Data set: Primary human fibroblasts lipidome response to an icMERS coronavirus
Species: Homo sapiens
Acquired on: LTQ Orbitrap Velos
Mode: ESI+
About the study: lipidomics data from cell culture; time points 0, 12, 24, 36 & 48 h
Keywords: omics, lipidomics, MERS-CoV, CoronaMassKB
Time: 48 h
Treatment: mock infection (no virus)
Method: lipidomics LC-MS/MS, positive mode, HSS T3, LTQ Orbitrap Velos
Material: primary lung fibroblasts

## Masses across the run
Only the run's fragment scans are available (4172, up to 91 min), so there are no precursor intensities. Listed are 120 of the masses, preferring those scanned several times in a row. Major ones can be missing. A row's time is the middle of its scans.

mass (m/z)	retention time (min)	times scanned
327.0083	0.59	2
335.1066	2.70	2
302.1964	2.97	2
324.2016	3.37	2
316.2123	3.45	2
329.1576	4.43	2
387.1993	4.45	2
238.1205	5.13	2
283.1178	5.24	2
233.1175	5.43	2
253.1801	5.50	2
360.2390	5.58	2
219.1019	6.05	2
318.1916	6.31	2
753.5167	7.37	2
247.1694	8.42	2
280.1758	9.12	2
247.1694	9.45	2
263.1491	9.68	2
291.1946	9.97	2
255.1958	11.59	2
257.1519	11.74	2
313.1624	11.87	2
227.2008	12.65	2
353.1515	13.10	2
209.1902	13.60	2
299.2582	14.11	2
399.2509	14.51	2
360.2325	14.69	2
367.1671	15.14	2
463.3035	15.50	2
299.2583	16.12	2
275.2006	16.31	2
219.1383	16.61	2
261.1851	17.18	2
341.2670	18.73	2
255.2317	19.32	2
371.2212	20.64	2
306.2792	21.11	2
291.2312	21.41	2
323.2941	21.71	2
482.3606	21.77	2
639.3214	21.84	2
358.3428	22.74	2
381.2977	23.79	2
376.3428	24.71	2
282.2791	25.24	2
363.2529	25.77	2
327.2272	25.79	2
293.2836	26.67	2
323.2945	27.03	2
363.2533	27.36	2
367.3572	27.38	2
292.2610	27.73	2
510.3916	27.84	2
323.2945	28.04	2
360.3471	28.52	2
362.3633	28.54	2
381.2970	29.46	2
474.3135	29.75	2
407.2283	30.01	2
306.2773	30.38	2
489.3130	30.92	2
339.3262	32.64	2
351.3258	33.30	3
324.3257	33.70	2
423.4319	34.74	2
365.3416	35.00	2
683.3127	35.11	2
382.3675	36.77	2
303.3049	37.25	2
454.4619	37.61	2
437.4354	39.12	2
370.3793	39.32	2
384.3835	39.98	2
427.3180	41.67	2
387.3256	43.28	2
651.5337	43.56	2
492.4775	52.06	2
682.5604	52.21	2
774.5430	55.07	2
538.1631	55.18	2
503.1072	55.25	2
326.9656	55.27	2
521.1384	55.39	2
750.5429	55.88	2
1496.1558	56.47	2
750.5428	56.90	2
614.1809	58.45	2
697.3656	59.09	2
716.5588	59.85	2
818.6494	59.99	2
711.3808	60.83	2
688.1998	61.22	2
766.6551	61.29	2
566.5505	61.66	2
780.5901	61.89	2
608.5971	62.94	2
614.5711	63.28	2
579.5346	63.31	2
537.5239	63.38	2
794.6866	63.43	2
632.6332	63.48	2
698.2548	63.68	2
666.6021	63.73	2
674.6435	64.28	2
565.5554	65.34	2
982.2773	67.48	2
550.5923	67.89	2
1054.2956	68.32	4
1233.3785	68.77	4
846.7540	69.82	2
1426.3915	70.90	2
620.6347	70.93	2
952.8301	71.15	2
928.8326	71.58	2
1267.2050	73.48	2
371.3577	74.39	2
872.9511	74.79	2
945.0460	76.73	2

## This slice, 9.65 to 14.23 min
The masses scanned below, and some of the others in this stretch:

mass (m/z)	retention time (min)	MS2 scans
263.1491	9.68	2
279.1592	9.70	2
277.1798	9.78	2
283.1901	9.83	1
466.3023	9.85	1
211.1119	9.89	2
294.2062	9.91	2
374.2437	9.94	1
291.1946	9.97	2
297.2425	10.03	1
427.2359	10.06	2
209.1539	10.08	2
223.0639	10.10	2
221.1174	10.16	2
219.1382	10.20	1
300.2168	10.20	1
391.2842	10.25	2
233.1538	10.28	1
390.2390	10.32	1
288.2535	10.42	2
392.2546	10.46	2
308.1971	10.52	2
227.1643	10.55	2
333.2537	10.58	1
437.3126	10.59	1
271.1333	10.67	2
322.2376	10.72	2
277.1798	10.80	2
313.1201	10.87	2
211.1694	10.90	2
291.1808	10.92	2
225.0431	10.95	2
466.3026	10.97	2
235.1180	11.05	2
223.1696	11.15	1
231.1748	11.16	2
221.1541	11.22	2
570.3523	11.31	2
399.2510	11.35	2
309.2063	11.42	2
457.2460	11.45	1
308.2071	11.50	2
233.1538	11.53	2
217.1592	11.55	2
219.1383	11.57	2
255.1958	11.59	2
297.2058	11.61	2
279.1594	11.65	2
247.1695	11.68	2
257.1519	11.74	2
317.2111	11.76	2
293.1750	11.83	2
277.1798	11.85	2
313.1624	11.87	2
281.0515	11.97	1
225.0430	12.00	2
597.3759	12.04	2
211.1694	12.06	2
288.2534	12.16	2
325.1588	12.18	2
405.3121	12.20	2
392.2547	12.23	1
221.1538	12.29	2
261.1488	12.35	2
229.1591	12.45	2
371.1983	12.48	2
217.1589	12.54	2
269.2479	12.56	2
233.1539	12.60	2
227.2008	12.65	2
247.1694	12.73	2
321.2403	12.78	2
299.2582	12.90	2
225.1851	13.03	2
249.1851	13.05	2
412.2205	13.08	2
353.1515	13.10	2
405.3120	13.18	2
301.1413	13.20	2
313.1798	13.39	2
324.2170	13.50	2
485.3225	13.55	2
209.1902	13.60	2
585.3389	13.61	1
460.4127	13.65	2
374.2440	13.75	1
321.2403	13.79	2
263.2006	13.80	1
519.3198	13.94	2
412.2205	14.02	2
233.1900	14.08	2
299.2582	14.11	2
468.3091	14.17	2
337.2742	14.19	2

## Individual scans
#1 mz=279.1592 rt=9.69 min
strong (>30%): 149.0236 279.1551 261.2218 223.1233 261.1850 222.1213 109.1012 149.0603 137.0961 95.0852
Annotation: Ion formula C16H23O4+; adduct and structure open.
Annotated peaks: 95.0852: C7H11+; 109.1012: C8H13+; 137.0961: C9H13O+; 149.0236: C8H5O3+; 149.0603: C9H9O2+

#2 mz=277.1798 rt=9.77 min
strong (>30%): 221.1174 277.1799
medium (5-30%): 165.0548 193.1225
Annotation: Ion formula C17H25O3+; adduct and structure open.
Annotated peaks: 165.0548: C9H9O3+; 193.1225: C12H17O2+ (loss of C5H8O); 221.1174: C13H17O3+ (loss of C4H8); 277.1799: precursor

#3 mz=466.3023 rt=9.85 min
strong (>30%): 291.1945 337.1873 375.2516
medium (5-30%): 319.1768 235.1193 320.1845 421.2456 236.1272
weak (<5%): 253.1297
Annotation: Formula: undetermined. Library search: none.

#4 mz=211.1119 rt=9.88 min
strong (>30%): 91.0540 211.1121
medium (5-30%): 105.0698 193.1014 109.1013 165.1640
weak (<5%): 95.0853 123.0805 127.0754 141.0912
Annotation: Ion C15H15O+, likely [M+H]+ of C15H14O; structure open. Class: Linear 1,3-diarylpropanoids.
Annotated peaks: 91.0540: C7H7+; 105.0698: C8H9+; 193.1014: C15H13+ (loss of H2O); 211.1121: precursor

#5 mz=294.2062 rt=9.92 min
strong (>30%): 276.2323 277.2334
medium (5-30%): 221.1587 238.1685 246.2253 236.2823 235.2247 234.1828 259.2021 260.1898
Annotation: Tentative composition C17H28NO3+. Some main peaks are unassigned, so the spectrum may be mixed.

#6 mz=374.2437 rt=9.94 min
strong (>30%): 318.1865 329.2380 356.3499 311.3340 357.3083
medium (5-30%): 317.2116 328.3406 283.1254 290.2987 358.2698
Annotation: Tentative composition C21H32N3O3+. This ion alone may not settle the call. Some main peaks are unassigned, so the spectrum may be mixed.

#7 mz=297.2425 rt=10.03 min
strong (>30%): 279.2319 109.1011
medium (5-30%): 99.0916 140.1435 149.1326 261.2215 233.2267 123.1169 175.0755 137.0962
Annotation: Ion formula C18H33O3+; adduct and structure open.
Annotated peaks: 109.1011: C8H13+; 123.1169: C9H15+; 137.0962: C9H13O+; 149.1326: C11H17+; 233.2267: C17H29+ (loss of CH2O2 + H2O); 261.2215: C18H29O+ (loss of 2 H2O); 279.2319: C18H31O2+ (loss of H2O)

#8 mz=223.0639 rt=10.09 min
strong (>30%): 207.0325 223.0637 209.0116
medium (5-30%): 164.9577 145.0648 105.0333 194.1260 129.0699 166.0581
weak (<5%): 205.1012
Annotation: Likely siloxane background ion.

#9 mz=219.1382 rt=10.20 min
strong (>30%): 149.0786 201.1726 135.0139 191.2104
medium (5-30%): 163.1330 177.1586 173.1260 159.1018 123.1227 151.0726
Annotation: Ion formula C14H19O2+; adduct and structure open. This scan alone may not settle the call. Some main peaks are unassigned, so the spectrum may be mixed.

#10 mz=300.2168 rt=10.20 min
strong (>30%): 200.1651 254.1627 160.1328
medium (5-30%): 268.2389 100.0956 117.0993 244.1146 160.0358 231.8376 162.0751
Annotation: Ion C16H30NO4+, likely [M+H]+ of C16H29NO4; structure open.

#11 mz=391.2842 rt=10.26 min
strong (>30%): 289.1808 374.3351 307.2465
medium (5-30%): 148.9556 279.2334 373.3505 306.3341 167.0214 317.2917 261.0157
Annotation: Tentative composition C24H39O4+. Some main peaks are unassigned, so the spectrum may be mixed.

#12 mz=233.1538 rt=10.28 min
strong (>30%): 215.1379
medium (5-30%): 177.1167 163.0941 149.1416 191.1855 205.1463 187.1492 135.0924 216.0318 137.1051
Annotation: Ion formula C15H21O2+; adduct and structure open. This scan alone may not settle the call. Some main peaks are unassigned, so the spectrum may be mixed.

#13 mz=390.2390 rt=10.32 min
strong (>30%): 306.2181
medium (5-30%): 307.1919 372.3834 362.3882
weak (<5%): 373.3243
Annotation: Tentative composition C21H32N3O4+. This scan alone may not settle the call.
Annotated peaks: 306.2181: C17H28N3O2+ (loss of C4H4O2); 307.1919: C18H27O4+ (loss of C3H5N3)

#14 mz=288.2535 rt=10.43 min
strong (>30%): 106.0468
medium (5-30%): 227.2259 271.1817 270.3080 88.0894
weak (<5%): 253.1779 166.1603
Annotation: Ion formula C16H34NO3+; adduct and structure open. This scan alone may not settle the call. Some main peaks are unassigned, so the spectrum may be mixed.

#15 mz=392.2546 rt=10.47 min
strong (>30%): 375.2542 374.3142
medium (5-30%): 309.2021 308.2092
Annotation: Ion formula C21H34N3O4+; adduct and structure open. This scan alone may not settle the call.

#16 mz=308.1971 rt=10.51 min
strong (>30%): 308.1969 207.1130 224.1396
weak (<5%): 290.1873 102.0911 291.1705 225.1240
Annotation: Ion C16H26N3O3+, likely [M+H]+ of C16H25N3O3; structure open.
Annotated peaks: 102.0911: C5H12NO+; 207.1130: C11H15N2O2+; 224.1396: C11H18N3O2+ (loss of C5H8O); 225.1240: C11H17N2O3+ (loss of C5H9N); 290.1873: C16H24N3O2+ (loss of H2O); 291.1705: C16H23N2O3+ (loss of NH3); 308.1969: precursor

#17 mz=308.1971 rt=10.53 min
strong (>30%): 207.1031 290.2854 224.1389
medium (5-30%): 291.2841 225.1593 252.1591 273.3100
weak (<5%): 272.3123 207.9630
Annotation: Ion formula C16H26N3O3+; adduct and structure open. This scan alone may not settle the call.

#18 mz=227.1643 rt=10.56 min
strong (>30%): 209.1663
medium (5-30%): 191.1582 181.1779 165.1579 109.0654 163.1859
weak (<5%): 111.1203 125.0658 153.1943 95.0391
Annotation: Ion formula C13H23O3+; adduct and structure open. This scan alone may not settle the call. Some main peaks are unassigned, so the spectrum may be mixed.

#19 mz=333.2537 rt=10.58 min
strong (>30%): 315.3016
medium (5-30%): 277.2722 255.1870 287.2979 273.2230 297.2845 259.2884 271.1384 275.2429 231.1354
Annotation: Tentative composition C20H33N2O2+. This scan alone may not settle the call. Some main peaks are unassigned, so the spectrum may be mixed.

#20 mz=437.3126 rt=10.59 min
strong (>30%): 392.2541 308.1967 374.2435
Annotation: Tentative composition C23H41N4O4+.
Annotated peaks: 308.1967: C16H26N3O3+; 374.2435: C21H32N3O3+; 392.2541: C21H34N3O4+ (loss of C2H7N)

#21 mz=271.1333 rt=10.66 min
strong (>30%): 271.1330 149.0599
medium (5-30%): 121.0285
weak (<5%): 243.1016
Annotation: Ion formula C17H19O3+; adduct and structure open. Class: Benzene and substituted derivatives.
Annotated peaks: 121.0285: C7H5O2+; 149.0599: C9H9O2+; 243.1016: C15H15O3+ (loss of C2H4); 271.1330: precursor

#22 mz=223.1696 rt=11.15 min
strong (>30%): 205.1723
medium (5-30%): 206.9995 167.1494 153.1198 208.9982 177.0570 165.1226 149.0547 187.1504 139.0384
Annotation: Tentative composition C14H23O2+. This spectrum alone may not be enough to confirm it. Some main peaks are unassigned, so the spectrum may be mixed.

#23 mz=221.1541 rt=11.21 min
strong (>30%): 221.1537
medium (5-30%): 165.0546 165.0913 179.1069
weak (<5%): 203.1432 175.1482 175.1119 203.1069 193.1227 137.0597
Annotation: Ion C14H21O2+, likely [M+H]+ of C14H20O2; structure open.
Annotated peaks: 137.0597: C8H9O2+ (loss of C6H12); 165.0913: C10H13O2+ (loss of C4H8); 175.1119: C12H15O+ (loss of C2H6O); 175.1482: C13H19+ (loss of CH2O2); 179.1069: C11H15O2+ (loss of C3H6); 193.1227: C12H17O2+ (loss of C2H4); 203.1432: C14H19O+ (loss of H2O); 221.1537: precursor

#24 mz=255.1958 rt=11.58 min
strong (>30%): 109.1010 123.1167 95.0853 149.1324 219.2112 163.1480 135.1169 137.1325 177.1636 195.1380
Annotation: Ion formula C15H27O3+; adduct and structure open.
Annotated peaks: 95.0853: C7H11+; 109.1010: C8H13+; 123.1167: C9H15+; 135.1169: C10H15+; 137.1325: C10H17+; 149.1324: C11H17+; 163.1480: C12H19+ (loss of C3H8O3); 177.1636: C13H21+ (loss of C2H6O3); 195.1380: C12H19O2+ (loss of C3H8O)

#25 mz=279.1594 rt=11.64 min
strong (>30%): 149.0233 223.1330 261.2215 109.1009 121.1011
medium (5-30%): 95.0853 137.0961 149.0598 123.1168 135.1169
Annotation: Ion C16H23O4+, likely [M+H]+ of C16H22O4; structure open.
Candidates for C16H22O4 [M+H]+, with the chance of each: Dibutyl phthalate, CCCCOC(=O)c1ccccc1C(=O)OCCCC (0.19); Diisobutyl phthalate, CC(C)COC(=O)c1ccccc1C(=O)OCC(C)C (0.12); not listed (0.69)
Annotated peaks: 95.0853: C7H11+; 109.1009: C8H13+; 121.1011: C9H13+; 123.1168: C9H15+; 135.1169: C10H15+; 137.0961: C9H13O+; 149.0233: C8H5O3+; 149.0598: C9H9O2+; 223.1330: C13H19O3+ (loss of C3H4O)

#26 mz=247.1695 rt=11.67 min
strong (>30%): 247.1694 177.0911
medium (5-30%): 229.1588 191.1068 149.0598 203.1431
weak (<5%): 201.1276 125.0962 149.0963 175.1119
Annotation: Ion formula C16H23O2+; adduct and structure open.
Annotated peaks: 125.0962: C8H13O+; 149.0598: C9H9O2+ (loss of C7H14); 149.0963: C10H13O+ (loss of C6H10O); 175.1119: C12H15O+ (loss of C4H8O); 177.0911: C11H13O2+ (loss of C5H10); 191.1068: C12H15O2+ (loss of C4H8); 201.1276: C14H17O+ (loss of C2H6O); 203.1431: C14H19O+ (loss of C2H4O); 229.1588: C16H21O+ (loss of H2O); 247.1694: precursor

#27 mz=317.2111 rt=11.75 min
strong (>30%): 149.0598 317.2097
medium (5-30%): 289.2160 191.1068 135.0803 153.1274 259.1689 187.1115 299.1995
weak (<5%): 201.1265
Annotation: Ion formula C20H29O3+; adduct and structure open.
Annotated peaks: 135.0803: C9H11O+; 149.0598: C9H9O2+; 153.1274: C10H17O+; 187.1115: C13H15O+; 191.1068: C12H15O2+; 201.1265: C14H17O+; 259.1689: C17H23O2+ (loss of C3H6O); 289.2160: C19H29O2+ (loss of CO); 299.1995: C20H27O2+ (loss of H2O); 317.2097: precursor

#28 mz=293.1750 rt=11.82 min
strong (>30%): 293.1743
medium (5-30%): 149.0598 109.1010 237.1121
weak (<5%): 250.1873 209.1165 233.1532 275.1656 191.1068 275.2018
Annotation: Ion formula C17H25O4+; adduct and structure open.
Annotated peaks: 109.1010: C8H13+; 149.0598: C9H9O2+; 191.1068: C12H15O2+; 209.1165: C12H17O3+ (loss of C5H8O); 233.1532: C15H21O2+ (loss of C2H4O2); 237.1121: C13H17O4+ (loss of C4H8); 275.1656: C17H23O3+ (loss of H2O); 293.1743: precursor

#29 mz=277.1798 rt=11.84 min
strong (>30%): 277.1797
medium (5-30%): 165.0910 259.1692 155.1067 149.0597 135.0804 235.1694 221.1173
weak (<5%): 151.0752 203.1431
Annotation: Ion formula C17H25O3+; adduct and structure open.
Annotated peaks: 135.0804: C9H11O+; 149.0597: C9H9O2+; 151.0752: C9H11O2+; 155.1067: C9H15O2+; 165.0910: C10H13O2+; 203.1431: C14H19O+ (loss of C3H6O2); 221.1173: C13H17O3+ (loss of C4H8); 235.1694: C15H23O2+ (loss of C2H2O); 259.1692: C17H23O2+ (loss of H2O); 277.1797: precursor

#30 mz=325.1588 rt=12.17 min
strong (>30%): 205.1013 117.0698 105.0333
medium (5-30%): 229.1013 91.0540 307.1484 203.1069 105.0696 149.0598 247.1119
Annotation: Ion formula C24H21O+; adduct and structure open.
Annotated peaks: 91.0540: C7H7+; 105.0333: C7H5O+; 105.0696: C8H9+; 117.0698: C9H9+; 205.1013: C16H13+; 229.1013: C18H13+ (loss of C6H8O); 247.1119: C18H15O+ (loss of C6H6); 307.1484: C24H19+ (loss of H2O)

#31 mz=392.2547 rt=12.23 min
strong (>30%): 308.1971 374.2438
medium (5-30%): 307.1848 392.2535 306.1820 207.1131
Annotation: Ion C21H34N3O4+, likely [M+H]+ of C21H33N3O4; structure open. Class: Benzene and substituted derivatives.
Candidates for C21H33N3O4 [M+H]+, with the chance of each: CC(C)(C)C(=O)Nc1cc(NC(=O)C(C)(C)C)c(O)c(NC(=O)C(C)(C)C)c1 (in silico) (0.04); CC(C)CC(=O)Nc1cc(NC(=O)CC(C)C)c(O)c(NC(=O)CC(C)C)c1 (in silico) (0.04); CCCCC(=O)Nc1cc(NC(=O)CCCC)c(O)c(NC(=O)CCCC)c1 (in silico) (0.03); not listed (0.89)
Annotated peaks: 207.1131: C11H15N2O2+; 306.1820: C16H24N3O3+ (loss of C5H10O); 308.1971: C16H26N3O3+ (loss of C5H8O); 374.2438: C21H32N3O3+ (loss of H2O); 392.2535: precursor

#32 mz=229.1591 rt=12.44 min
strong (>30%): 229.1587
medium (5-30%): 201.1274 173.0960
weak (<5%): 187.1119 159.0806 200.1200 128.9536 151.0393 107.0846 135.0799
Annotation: Ion formula C16H21O+; adduct and structure open.
Annotated peaks: 107.0846: C8H11+; 135.0799: C9H11O+ (loss of C7H10); 159.0806: C11H11O+ (loss of C5H10); 173.0960: C12H13O+ (loss of C4H8); 187.1119: C13H15O+ (loss of C3H6); 200.1200: C14H16O+•; 201.1274: C14H17O+ (loss of C2H4); 229.1587: precursor

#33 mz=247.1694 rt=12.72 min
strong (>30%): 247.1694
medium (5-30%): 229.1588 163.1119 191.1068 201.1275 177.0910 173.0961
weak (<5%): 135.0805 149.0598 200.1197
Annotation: Ion C16H23O2+, likely [M+H]+ of C16H22O2; structure open.
Annotated peaks: 135.0805: C9H11O+; 149.0598: C9H9O2+ (loss of C7H14); 163.1119: C11H15O+ (loss of C5H8O); 173.0961: C12H13O+ (loss of C4H10O); 177.0910: C11H13O2+ (loss of C5H10); 191.1068: C12H15O2+ (loss of C4H8); 200.1197: C14H16O+•; 201.1275: C14H17O+ (loss of C2H6O); 229.1588: C16H21O+ (loss of H2O); 247.1694: precursor

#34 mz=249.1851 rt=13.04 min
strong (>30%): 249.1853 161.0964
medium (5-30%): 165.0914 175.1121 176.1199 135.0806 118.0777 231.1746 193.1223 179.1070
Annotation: Ion formula C16H25O2+; adduct and structure open.
Annotated peaks: 118.0777: C9H10+•; 135.0806: C9H11O+; 161.0964: C11H13O+ (loss of C5H12O); 165.0914: C10H13O2+ (loss of C6H12); 175.1121: C12H15O+ (loss of C4H10O); 176.1199: C12H16O+•; 179.1070: C11H15O2+ (loss of C5H10); 193.1223: C12H17O2+ (loss of C4H8); 231.1746: C16H23O+ (loss of H2O); 249.1853: precursor

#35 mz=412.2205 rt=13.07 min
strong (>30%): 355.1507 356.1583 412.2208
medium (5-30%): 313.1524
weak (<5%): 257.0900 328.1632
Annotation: Ion formula C21H31N3NaO4+; adduct and structure open. This ion alone may not settle the call.
Annotated peaks: 257.0900: C12H14N2NaO3+; 313.1524: C16H22N2NaO3+ (loss of C5H9NO); 355.1507: C17H22N3NaO4+•; 356.1583: C17H23N3NaO4+ (loss of C4H8); 412.2208: precursor

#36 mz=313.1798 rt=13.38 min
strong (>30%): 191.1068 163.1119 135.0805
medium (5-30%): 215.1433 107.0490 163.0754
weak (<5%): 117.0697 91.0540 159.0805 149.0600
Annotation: Ion formula C20H25O3+; adduct and structure open.
Annotated peaks: 107.0490: C7H7O+; 117.0697: C9H9+; 135.0805: C9H11O+; 163.0754: C10H11O2+; 163.1119: C11H15O+; 191.1068: C12H15O2+; 215.1433: C15H19O+ (loss of C5H6O2)

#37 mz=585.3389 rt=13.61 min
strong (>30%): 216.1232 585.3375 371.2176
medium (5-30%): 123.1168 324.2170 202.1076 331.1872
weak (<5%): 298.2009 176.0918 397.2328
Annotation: By mass alone: 123.1168 C9H15+. Tentative formulas, best first: C29H49N2O10+ 0.28. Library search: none.

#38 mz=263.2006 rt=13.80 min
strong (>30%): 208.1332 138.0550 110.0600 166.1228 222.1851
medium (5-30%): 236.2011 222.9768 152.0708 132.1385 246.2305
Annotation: Formula: undetermined. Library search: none.

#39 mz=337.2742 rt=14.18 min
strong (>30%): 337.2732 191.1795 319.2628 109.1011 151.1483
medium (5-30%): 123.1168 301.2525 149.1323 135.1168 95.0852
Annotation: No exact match. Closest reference: FA 20:2;O ([M+H-H2O]+ 307.2632), shifted by +30.0106 (+CH2O). (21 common, 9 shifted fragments) That gives C21H37O3+. Treat the relationship as a lead only.
Annotated peaks: 95.0852: C7H11+; 109.1011: C8H13+; 123.1168: C9H15+; 135.1168: C10H15+; 149.1323: C11H17+; 151.1483: C11H19+; 191.1795: C14H23+; 301.2525: C21H33O+ (loss of 2 H2O); 319.2628: C21H35O2+ (loss of H2O); 337.2732: precursor

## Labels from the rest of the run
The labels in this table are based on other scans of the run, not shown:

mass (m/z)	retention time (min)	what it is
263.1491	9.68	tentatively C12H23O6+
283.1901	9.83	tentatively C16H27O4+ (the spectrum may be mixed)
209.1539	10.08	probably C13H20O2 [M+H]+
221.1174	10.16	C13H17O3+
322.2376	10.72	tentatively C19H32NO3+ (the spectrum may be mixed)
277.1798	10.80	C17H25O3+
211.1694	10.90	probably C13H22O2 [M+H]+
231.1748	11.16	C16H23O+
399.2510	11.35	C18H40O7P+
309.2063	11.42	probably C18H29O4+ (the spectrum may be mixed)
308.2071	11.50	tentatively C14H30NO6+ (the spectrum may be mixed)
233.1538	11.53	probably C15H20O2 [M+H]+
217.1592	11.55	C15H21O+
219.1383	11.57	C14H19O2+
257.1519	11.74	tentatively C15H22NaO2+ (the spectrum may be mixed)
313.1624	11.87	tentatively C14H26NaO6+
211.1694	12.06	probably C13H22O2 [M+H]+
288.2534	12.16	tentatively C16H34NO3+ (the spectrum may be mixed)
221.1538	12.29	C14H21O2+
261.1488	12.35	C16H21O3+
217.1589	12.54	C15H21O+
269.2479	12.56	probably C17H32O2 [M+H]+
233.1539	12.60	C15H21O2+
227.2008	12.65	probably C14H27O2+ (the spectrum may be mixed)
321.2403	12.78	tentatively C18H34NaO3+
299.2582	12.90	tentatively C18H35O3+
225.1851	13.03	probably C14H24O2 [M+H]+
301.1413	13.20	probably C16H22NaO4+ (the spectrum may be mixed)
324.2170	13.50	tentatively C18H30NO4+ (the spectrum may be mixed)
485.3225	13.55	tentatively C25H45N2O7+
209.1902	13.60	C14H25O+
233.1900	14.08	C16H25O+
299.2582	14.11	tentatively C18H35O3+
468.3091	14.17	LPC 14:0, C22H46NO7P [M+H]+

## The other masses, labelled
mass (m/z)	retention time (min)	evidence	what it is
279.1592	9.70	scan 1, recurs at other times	C16H23O4+ (perhaps background, or a peak's tail)
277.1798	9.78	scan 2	C17H25O3+
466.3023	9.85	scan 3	not assigned
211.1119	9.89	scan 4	probably C15H14O [M+H]+
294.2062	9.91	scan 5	tentatively C17H28NO3+ (the spectrum may be mixed)
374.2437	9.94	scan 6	tentatively C21H32N3O3+ (the spectrum may be mixed)
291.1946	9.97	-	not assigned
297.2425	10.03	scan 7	C18H33O3+
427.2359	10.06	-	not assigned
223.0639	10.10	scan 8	probably a siloxane background ion
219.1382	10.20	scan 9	probably C14H19O2+ (the spectrum may be mixed)
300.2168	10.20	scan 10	probably C16H29NO4 [M+H]+
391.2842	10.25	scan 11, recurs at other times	tentatively C24H39O4+ (the spectrum may be mixed) (perhaps background, or a peak's tail)
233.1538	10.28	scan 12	probably C15H21O2+ (the spectrum may be mixed)
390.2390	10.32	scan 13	tentatively C21H32N3O4+
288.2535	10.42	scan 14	probably C16H34NO3+ (the spectrum may be mixed)
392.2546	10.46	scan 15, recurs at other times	probably C21H34N3O4+ (perhaps background, or a peak's tail)
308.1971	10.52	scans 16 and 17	probably C16H25N3O3 [M+H]+
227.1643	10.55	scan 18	probably C13H23O3+ (the spectrum may be mixed)
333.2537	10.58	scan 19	tentatively C20H33N2O2+ (the spectrum may be mixed)
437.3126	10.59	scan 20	tentatively C23H41N4O4+
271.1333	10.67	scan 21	C17H19O3+
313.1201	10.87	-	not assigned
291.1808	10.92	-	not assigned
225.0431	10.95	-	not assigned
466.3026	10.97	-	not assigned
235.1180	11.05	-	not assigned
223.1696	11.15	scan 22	tentatively C14H23O2+ (the spectrum may be mixed)
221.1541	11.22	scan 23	probably C14H20O2 [M+H]+
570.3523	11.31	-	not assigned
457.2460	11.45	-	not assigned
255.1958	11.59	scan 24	C15H27O3+
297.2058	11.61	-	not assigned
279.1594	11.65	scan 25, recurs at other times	probably C16H22O4 [M+H]+ (perhaps background, or a peak's tail)
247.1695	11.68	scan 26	C16H23O2+
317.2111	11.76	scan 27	C20H29O3+
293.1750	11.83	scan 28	C17H25O4+
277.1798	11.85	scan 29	C17H25O3+
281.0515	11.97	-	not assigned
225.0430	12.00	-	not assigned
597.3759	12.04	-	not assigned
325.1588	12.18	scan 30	C24H21O+
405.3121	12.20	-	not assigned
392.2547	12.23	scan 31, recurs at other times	probably C21H33N3O4 [M+H]+ (perhaps background, or a peak's tail)
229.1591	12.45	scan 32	C16H21O+
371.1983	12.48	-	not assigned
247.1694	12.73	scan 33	probably C16H22O2 [M+H]+
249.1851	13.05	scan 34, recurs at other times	C16H25O2+ (perhaps background, or a peak's tail)
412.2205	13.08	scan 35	probably C21H31N3NaO4+
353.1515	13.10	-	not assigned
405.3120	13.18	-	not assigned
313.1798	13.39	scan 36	C20H25O3+
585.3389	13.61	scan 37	not assigned
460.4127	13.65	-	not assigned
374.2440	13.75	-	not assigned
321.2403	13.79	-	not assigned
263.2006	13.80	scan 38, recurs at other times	not assigned (perhaps background, or a peak's tail)
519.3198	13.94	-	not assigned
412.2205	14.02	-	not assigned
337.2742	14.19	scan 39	C21H37O3+